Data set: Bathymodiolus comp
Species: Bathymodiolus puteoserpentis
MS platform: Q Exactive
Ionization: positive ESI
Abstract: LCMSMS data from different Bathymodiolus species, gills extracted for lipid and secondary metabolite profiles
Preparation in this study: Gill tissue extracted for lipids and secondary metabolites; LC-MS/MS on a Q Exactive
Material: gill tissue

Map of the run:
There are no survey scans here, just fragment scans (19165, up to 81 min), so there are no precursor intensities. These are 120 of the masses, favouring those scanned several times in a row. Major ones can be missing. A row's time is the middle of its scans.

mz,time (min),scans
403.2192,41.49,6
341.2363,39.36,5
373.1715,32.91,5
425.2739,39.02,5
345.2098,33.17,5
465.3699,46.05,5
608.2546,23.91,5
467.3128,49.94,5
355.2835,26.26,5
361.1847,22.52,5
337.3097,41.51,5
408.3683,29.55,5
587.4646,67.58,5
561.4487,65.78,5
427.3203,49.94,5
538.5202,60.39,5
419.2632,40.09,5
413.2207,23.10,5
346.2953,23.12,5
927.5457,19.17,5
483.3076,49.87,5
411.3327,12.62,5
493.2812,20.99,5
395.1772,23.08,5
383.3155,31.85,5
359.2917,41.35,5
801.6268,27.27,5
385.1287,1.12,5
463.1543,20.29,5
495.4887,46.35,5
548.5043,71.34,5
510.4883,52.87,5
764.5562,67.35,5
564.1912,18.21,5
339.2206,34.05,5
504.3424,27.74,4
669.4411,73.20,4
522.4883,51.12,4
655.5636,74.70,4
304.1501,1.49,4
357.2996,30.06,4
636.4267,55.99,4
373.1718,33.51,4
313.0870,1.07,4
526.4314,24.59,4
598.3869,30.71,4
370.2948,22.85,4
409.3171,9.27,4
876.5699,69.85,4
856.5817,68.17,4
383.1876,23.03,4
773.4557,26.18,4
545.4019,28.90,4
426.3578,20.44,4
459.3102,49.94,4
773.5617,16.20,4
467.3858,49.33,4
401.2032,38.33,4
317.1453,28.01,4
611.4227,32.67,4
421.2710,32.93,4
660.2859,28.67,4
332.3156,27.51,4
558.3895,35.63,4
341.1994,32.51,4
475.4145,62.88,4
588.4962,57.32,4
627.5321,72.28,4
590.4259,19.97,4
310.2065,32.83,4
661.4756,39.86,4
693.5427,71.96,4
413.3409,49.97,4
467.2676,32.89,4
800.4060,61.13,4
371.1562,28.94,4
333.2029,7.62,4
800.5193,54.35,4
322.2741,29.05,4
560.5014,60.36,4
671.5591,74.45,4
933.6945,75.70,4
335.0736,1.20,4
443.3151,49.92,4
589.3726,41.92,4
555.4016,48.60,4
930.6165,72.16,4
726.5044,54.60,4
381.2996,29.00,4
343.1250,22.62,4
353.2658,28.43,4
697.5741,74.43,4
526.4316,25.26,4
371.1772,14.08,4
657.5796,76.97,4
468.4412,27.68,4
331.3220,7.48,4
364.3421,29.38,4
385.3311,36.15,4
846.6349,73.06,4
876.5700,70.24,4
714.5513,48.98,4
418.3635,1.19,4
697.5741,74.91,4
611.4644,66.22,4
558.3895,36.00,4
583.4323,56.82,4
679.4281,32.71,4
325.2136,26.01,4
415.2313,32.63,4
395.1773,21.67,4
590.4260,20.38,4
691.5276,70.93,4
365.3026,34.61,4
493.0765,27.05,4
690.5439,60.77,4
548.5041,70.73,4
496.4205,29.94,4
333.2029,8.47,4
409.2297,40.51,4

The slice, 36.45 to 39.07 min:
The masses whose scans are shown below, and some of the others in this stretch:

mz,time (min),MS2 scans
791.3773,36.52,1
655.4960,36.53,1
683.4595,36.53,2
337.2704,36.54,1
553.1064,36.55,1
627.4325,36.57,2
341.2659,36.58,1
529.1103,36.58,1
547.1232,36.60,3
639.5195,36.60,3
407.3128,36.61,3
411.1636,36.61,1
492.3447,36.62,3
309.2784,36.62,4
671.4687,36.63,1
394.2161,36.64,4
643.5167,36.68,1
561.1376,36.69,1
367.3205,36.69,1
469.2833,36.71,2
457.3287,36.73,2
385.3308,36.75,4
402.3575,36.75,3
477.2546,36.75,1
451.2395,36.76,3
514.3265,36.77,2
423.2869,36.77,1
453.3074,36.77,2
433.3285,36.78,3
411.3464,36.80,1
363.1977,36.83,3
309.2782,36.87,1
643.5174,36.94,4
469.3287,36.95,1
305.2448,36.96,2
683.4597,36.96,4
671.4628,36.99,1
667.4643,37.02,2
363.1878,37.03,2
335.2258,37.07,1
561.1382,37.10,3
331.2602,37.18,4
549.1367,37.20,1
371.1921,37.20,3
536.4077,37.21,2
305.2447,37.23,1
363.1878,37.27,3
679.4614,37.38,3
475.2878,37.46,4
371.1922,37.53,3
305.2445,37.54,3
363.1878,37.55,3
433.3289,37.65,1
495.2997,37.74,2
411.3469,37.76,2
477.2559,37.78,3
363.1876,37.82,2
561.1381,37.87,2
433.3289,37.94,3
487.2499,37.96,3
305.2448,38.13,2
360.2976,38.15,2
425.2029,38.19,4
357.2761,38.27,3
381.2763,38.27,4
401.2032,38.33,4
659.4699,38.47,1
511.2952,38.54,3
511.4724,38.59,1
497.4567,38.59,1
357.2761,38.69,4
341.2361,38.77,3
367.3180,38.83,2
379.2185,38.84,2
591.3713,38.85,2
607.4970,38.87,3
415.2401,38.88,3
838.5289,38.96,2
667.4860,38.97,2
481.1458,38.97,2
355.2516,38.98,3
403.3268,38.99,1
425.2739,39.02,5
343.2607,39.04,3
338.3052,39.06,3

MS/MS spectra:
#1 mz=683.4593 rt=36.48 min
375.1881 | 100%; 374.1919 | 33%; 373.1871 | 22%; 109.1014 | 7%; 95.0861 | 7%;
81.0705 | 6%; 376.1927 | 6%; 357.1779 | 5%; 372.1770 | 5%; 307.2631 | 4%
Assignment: By mass alone: 109.1014 C8H13+, 95.0861 C7H11+, 81.0705 C6H9+. Formula candidates: C33H68N2O10P+, score 0.11. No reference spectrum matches.

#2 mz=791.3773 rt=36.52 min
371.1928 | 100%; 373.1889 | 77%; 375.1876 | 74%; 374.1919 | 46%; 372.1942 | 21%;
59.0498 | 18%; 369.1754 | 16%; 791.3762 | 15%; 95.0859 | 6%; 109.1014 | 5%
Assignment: By mass alone: 95.0859 C7H11+, 59.0498 C3H7O+. Formula: undetermined. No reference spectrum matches.

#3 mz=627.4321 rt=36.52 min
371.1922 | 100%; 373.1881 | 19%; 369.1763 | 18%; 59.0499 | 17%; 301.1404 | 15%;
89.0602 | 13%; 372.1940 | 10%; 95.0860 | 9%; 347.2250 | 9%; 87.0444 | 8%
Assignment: By mass alone: 95.0860 C7H11+, 89.0602 C4H9O2+, 87.0444 C4H7O2+. Formula: undetermined. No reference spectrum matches.

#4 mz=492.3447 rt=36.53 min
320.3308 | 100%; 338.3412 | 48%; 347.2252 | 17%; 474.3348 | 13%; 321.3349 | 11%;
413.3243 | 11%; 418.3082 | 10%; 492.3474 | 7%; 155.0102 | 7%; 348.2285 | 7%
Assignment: Composition C25H51NO6P+; not identified further.

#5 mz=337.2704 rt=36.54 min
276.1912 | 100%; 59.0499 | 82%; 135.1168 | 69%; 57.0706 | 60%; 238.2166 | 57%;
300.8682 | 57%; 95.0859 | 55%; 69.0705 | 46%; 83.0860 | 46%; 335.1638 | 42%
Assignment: By mass alone: 135.1168 C10H15+, 95.0859 C7H11+, 83.0860 C6H11+, 69.0705 C5H9+. Formula: undetermined. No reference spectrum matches.

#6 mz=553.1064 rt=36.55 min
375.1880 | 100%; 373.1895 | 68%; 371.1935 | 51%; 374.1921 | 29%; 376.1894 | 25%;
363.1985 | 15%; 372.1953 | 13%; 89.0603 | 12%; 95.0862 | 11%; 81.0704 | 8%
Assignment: By mass alone: 95.0862 C7H11+, 89.0603 C4H9O2+, 81.0704 C6H9+. Formula: undetermined. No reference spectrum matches.

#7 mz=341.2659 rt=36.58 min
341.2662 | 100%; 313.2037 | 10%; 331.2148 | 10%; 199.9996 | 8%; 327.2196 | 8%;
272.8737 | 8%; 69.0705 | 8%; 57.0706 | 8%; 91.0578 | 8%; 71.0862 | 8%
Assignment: By mass alone: 71.0862 C5H11+, 69.0705 C5H9+. Formula: undetermined. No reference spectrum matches.

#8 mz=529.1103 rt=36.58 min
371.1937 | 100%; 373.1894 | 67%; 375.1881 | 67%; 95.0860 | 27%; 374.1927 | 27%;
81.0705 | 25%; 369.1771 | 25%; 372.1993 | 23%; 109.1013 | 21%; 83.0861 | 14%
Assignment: By mass alone: 109.1013 C8H13+, 95.0860 C7H11+, 83.0861 C6H11+, 81.0705 C6H9+. Formula: undetermined. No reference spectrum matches.

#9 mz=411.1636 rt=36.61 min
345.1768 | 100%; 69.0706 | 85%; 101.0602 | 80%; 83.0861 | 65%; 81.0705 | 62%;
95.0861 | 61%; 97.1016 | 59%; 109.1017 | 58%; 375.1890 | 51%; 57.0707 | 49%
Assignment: Mass differences fit HCl to 375.1890. By mass alone: 109.1017 C8H13+, 101.0602 C5H9O2+, 97.1016 C7H13+, 95.0861 C7H11+, 83.0861 C6H11+, 81.0705 C6H9+, 69.0706 C5H9+. Formula: undetermined. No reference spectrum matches.

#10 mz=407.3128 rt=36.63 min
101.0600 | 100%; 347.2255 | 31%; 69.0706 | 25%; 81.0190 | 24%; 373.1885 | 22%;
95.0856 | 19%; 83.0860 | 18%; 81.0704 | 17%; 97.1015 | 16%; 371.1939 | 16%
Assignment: Probably MG 20:1, C23H44O4, as [M+Na]+. Another ion of the same compound would help confirm this. Estimated probability 0.82.
Assigned peaks:
- 101.0600 = C5H9O2+
- 97.1015 = C7H13+
- 95.0856 = C7H11+
- 83.0860 = C6H11+
- 81.0704 = C6H9+
- 69.0706 = C5H9+

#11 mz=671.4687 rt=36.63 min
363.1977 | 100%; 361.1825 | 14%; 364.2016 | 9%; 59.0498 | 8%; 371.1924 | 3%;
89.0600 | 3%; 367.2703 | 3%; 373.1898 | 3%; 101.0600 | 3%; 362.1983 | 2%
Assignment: By mass alone: 59.0498 C3H7O+. Formula candidates: C32H67N2O12+, score 0.13. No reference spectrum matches.

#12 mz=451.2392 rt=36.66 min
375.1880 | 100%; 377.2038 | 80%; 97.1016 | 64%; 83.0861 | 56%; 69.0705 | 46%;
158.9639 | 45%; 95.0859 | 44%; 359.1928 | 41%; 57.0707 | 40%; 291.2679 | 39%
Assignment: By mass alone: 97.1016 C7H13+, 95.0859 C7H11+, 83.0861 C6H11+, 69.0705 C5H9+. Formula: undetermined. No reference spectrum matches.

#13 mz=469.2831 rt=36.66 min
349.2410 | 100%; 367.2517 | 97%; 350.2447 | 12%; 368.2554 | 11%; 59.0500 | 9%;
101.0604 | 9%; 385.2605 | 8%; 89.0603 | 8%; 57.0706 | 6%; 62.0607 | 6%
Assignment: By mass alone: 101.0604 C5H9O2+, 89.0603 C4H9O2+, 62.0607 C2H8NO+. Formula: undetermined. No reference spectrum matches.

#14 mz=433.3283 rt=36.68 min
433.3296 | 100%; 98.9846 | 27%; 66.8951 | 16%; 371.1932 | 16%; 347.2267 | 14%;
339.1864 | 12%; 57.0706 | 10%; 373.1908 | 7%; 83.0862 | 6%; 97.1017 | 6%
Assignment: Composition C25H46NaO4+; not identified further. Another ion of the same compound would help confirm this.

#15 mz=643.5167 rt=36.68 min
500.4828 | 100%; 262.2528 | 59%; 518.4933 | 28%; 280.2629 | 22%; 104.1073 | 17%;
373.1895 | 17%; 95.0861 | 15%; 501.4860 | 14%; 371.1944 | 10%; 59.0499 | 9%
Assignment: [M+H]+ of C36H71N2O5P; a weak lead is CCCCCCCCCC=CCCC=CC(O)C(COP(=O)(O)CCN)NC(=O)CCCCCCCCCCCCCCC or something close to it. Estimated probability 0.52. Class: Sphingolipids.
Chance of each structure for C36H71N2O5P [M+H]+:
- CCCCCCCCCC=CCCC=CC(O)C(COP(=O)(O)CCN)NC(=O)CCCCCCCCCCCCCCC 0.37
- other 0.63
Assigned peaks:
- 518.4933 = C34H64NO2+
- 500.4828 = C34H62NO+
- 262.2528 = C18H32N+
- 104.1073 = C5H14NO+
- 95.0861 = C7H11+
- 59.0499 = C3H7O+

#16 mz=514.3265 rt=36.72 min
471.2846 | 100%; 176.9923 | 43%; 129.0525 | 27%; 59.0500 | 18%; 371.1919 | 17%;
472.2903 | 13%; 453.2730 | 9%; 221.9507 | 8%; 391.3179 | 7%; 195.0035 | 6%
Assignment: Tentatively the lipid LPE O-20:2 (C25H50NO6P, [M+Na]+). Estimated probability 0.68.
Assigned peaks:
- 471.2846 = C23H45NaO6P+ (loss of C2H5N)
- 195.0035 = C3H9NaO6P+
- 176.9923 = C3H7NaO5P+
- 129.0525 = C4H10NaO3+
- 59.0500 = C3H7O+

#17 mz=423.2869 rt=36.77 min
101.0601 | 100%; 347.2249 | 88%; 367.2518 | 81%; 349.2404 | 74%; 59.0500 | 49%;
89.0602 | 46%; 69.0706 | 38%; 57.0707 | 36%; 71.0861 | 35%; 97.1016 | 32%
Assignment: Probably MG 20:1, C23H44O4, as [M+K]+. Another ion of the same compound would help confirm this. Estimated probability 0.80.
Assigned peaks:
- 101.0601 = C5H9O2+
- 97.1016 = C7H13+
- 71.0861 = C5H11+
- 69.0706 = C5H9+
- 59.0500 = C3H7O+
- 57.0707 = C4H9+

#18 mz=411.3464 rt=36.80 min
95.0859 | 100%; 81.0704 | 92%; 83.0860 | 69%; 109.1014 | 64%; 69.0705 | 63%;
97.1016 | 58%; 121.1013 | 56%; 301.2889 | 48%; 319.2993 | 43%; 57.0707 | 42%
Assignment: Likely formula C25H46O4 ([M+H]+, ion C25H47O4+). Estimated probability 0.96. Class: Glycerolipids.
Assigned peaks:
- 301.2889 = C22H37+
- 121.1013 = C9H13+
- 109.1014 = C8H13+
- 97.1016 = C7H13+
- 95.0859 = C7H11+
- 83.0860 = C6H11+
- 81.0704 = C6H9+
- 69.0705 = C5H9+
- 57.0707 = C4H9+

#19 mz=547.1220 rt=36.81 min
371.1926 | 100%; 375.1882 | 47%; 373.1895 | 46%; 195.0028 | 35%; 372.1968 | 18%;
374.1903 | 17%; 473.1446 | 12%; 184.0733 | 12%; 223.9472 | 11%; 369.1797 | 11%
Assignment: Formula: undetermined. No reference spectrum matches.

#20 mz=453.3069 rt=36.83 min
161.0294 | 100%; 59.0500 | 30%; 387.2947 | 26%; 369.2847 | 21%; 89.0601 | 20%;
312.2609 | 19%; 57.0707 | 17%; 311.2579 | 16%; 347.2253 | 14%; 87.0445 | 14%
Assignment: By mass alone: 89.0601 C4H9O2+, 87.0445 C4H7O2+. Possible markers: 89.0601 (polyethylene glycol unit). Formula: undetermined. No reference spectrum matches.

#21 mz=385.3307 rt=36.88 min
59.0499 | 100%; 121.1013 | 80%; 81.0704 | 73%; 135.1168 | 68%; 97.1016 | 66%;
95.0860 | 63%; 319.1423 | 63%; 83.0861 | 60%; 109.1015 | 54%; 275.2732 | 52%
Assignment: Elutes with scan 17, and together they fit one molecule, C23H44O4, as [M+K]+ there and [M+H]+ here. [M+H]+ of MG 20:1, C23H44O4. Estimated probability 0.94.
Assigned peaks:
- 275.2732 = C20H35+
- 135.1168 = C10H15+
- 121.1013 = C9H13+
- 109.1015 = C8H13+
- 97.1016 = C7H13+
- 95.0860 = C7H11+
- 83.0861 = C6H11+
- 81.0704 = C6H9+
- 59.0499 = C3H7O+

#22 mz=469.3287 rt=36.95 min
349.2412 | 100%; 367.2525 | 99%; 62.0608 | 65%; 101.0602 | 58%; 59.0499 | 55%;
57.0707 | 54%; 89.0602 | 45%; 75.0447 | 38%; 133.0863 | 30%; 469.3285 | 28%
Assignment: Best ion formula, uncertain: C28H46NaO4+. The call may need more than this one scan. Estimated probability 0.67.
Assigned peaks:
- 469.3285 = precursor
- 101.0602 = C5H9O2+
- 75.0447 = C3H7O2+
- 59.0499 = C3H7O+
- 57.0707 = C4H9+

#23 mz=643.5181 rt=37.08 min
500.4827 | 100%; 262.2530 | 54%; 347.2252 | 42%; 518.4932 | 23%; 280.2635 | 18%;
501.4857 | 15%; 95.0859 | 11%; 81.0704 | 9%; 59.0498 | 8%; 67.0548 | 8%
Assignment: [M+H]+ of C36H71N2O5P; a weak lead is CCCCCCCCCC=CCCC=CC(O)C(COP(=O)(O)CCN)NC(=O)CCCCCCCCCCCCCCC or something close to it. Estimated probability 0.52. Class: Sphingolipids.
Chance of each structure for C36H71N2O5P [M+H]+:
- CCCCCCCCCC=CCCC=CC(O)C(COP(=O)(O)CCN)NC(=O)CCCCCCCCCCCCCCC 0.37
- other 0.63
Assigned peaks:
- 518.4932 = C34H64NO2+
- 500.4827 = C34H62NO+
- 280.2635 = C18H34NO+
- 262.2530 = C18H32N+
- 95.0859 = C7H11+
- 81.0704 = C6H9+
- 67.0548 = C5H7+
- 59.0498 = C3H7O+

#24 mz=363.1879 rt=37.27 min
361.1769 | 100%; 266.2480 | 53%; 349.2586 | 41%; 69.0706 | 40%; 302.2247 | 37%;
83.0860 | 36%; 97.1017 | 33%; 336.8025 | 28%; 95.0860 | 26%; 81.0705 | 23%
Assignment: By mass alone: 97.1017 C7H13+, 95.0860 C7H11+, 83.0860 C6H11+, 81.0705 C6H9+, 69.0706 C5H9+. Formula: undetermined. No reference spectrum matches.

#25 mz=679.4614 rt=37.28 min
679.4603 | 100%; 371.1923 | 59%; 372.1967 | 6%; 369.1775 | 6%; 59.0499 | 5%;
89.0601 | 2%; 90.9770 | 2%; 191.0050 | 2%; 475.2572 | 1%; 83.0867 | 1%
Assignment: Likely PPG (11), CC(O)COC(C)COC(C)COC(C)COC(C)COC(C)COC(C)COC(C)COC(C)COC(C)COC(C)CO (C33H68O12, [M+Na]+). Another ion of the same compound would help confirm this. Estimated probability 0.80.
Assigned peaks:
- 679.4603 = precursor
- 371.1923 = C15H31O10+
- 369.1775 = C15H29O10+
- 59.0499 = C3H7O+

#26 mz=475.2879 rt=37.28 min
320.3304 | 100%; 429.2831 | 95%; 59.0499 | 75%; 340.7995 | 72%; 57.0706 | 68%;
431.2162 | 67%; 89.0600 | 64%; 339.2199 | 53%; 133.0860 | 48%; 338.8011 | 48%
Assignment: Mass differences fit CH2O2 to 429.2831. By mass alone: 133.0860 C6H13O3+, 89.0600 C4H9O2+. Possible markers: 133.0860 (polyethylene glycol unit), 89.0600 (polyethylene glycol unit). Formula: undetermined. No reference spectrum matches.

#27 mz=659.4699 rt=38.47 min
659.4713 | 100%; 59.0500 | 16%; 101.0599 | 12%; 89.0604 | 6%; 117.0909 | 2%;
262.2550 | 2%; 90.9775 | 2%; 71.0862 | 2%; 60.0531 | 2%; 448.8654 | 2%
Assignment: [M+Na]+ of C34H68O10; a weak lead is CCCCCCCCCCCCCCCCCC(=O)OCCOCCOCCOCCOCCOCCOCCOCCO or something close to it. Estimated probability 0.66. Class: Fatty Acyls. Another ion of the same compound would help confirm this.
Assigned peaks:
- 659.4713 = precursor
- 117.0909 = C6H13O2+
- 101.0599 = C5H9O2+
- 71.0862 = C5H11+
- 59.0500 = C3H7O+

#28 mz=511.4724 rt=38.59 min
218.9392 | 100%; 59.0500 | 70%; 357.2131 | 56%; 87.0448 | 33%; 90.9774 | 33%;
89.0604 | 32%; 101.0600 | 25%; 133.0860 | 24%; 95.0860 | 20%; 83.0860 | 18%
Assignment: By mass alone: 133.0860 C6H13O3+, 101.0600 C5H9O2+, 95.0860 C7H11+, 89.0604 C4H9O2+, 87.0448 C4H7O2+, 83.0860 C6H11+. Possible markers: 133.0860 (polyethylene glycol unit), 89.0604 (polyethylene glycol unit). Formula: undetermined. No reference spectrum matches.

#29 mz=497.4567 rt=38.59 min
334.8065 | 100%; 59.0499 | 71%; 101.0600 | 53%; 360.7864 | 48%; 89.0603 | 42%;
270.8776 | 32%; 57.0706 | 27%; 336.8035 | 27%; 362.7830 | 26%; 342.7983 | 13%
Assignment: Best ion formula, uncertain: C31H61O4+. The call may need more than this one scan. Much of the strong signal is not assigned to this ion.

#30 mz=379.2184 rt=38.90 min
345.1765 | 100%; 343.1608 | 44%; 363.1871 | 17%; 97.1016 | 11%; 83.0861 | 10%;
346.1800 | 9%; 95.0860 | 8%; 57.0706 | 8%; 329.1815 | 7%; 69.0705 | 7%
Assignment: By mass alone: 97.1016 C7H13+, 95.0860 C7H11+, 83.0861 C6H11+, 69.0705 C5H9+. Formula: undetermined. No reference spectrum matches.

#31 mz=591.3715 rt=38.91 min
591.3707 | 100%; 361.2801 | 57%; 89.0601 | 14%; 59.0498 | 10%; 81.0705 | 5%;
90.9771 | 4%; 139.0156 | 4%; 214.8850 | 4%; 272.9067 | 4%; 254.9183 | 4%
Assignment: By mass alone: 89.0601 C4H9O2+, 81.0705 C6H9+, 59.0498 C3H7O+. Possible markers: 89.0601 (polyethylene glycol unit). Formula: undetermined. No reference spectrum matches.

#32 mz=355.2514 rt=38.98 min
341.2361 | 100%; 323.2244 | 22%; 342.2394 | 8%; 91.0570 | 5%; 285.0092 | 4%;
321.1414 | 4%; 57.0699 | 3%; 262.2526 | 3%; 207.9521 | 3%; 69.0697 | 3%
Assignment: Formula candidates: C19H36N2O2P+, score 0.08. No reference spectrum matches.

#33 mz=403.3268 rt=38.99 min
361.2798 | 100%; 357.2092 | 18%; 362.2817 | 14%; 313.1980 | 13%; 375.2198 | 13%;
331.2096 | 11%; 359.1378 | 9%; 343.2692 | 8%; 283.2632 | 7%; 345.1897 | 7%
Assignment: Formula: undetermined. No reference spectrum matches.

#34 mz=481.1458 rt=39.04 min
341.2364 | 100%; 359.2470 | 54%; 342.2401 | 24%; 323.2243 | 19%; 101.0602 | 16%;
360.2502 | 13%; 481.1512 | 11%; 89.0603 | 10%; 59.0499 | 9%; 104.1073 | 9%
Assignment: By mass alone: 104.1073 C5H14NO+, 101.0602 C5H9O2+, 89.0603 C4H9O2+. Formula: undetermined. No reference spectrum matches.

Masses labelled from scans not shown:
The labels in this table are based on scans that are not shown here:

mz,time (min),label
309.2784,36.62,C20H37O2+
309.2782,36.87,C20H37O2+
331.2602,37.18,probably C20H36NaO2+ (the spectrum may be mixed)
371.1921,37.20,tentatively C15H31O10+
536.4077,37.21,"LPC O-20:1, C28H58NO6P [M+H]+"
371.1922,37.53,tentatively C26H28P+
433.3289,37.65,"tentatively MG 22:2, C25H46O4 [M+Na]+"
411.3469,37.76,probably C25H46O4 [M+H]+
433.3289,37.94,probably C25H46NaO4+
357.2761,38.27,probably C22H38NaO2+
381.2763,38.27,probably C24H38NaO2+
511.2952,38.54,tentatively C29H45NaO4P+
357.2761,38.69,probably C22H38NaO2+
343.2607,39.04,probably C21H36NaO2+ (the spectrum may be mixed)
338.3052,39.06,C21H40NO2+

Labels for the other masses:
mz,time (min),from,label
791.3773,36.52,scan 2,unknown
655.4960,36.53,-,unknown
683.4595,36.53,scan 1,unknown
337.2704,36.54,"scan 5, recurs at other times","unknown (perhaps background, or a peak's tail)"
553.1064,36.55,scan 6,unknown
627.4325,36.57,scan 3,unknown
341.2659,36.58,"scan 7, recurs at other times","unknown (perhaps background, or a peak's tail)"
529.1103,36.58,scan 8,unknown
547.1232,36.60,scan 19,unknown
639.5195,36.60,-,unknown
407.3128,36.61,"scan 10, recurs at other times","likely MG 20:1, C23H44O4 [M+Na]+ (perhaps background, or a peak's tail)"
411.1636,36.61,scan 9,unknown
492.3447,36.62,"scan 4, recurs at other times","probably C25H51NO6P+ (perhaps background, or a peak's tail)"
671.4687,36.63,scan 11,unknown
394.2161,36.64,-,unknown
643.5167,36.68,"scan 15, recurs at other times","tentatively CCCCCCCCCC=CCCC=CC(O)C(COP(=O)(O)CCN)NC(=O)CCCCCCCCCCCCCCC or an isomer, C36H71N2O5P [M+H]+ (perhaps background, or a peak's tail)"
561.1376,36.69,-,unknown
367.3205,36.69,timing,probably [M+H-H2O]+ of the molecule that gives 385.3308 (MG 20:1)
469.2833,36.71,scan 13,unknown
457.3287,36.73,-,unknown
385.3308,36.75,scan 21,"MG 20:1, C23H44O4 [M+H]+"
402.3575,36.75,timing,probably [M+NH4]+ of the molecule that gives 385.3308 (MG 20:1)
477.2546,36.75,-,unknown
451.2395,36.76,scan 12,unknown
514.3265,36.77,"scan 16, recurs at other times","tentatively LPE O-20:2, C25H50NO6P [M+Na]+ (perhaps background, or a peak's tail)"
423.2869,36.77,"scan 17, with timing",probably [M+K]+ of the molecule that gives 385.3308 (MG 20:1)
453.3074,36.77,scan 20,unknown
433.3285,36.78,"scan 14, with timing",probably [M+Na]+ of the molecule that gives 411.3464 (C25H46O4)
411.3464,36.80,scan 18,probably C25H46O4 [M+H]+
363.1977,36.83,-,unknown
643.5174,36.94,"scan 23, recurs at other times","tentatively CCCCCCCCCC=CCCC=CC(O)C(COP(=O)(O)CCN)NC(=O)CCCCCCCCCCCCCCC or an isomer, C36H71N2O5P [M+H]+ (perhaps background, or a peak's tail)"
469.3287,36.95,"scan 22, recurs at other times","tentatively C28H46NaO4+ (perhaps background, or a peak's tail)"
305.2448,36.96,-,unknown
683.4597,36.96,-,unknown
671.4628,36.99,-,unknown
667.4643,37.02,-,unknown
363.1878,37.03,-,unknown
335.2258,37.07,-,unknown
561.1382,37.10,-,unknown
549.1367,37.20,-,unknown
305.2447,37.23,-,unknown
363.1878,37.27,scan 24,unknown
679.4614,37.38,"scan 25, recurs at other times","likely PPG (11), C33H68O12 [M+Na]+, usually a lab contaminant (perhaps background, or a peak's tail)"
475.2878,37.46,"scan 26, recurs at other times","unknown (perhaps background, or a peak's tail)"
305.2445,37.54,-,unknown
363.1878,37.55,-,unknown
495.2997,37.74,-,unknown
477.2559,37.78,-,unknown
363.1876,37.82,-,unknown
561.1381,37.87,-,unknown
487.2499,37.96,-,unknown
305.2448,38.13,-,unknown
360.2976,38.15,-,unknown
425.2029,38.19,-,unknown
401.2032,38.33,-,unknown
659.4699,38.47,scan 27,"tentatively CCCCCCCCCCCCCCCCCC(=O)OCCOCCOCCOCCOCCOCCOCCOCCO or an isomer, C34H68O10 [M+Na]+, usually a lab contaminant"
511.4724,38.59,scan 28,unknown
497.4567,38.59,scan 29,tentatively C31H61O4+ (the spectrum may be mixed)
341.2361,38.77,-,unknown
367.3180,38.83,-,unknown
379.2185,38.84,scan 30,unknown
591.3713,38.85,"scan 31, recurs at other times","unknown (perhaps background, or a peak's tail)"
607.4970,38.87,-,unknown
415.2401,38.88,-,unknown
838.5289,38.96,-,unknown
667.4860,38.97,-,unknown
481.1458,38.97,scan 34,unknown
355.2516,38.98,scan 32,unknown
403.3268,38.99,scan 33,unknown
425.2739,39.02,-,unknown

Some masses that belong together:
- At 36.75 min, 4 masses probably come from one molecule, MG 20:1 (C23H44O4): 385.3308 [M+H]+, 402.3575 [M+NH4]+, 423.2869 [M+K]+ and 367.3205 [M+H-H2O]+.
- At 36.80 min, 2 masses probably come from one molecule, C25H46O4: 411.3464 [M+H]+ and 433.3285 [M+Na]+.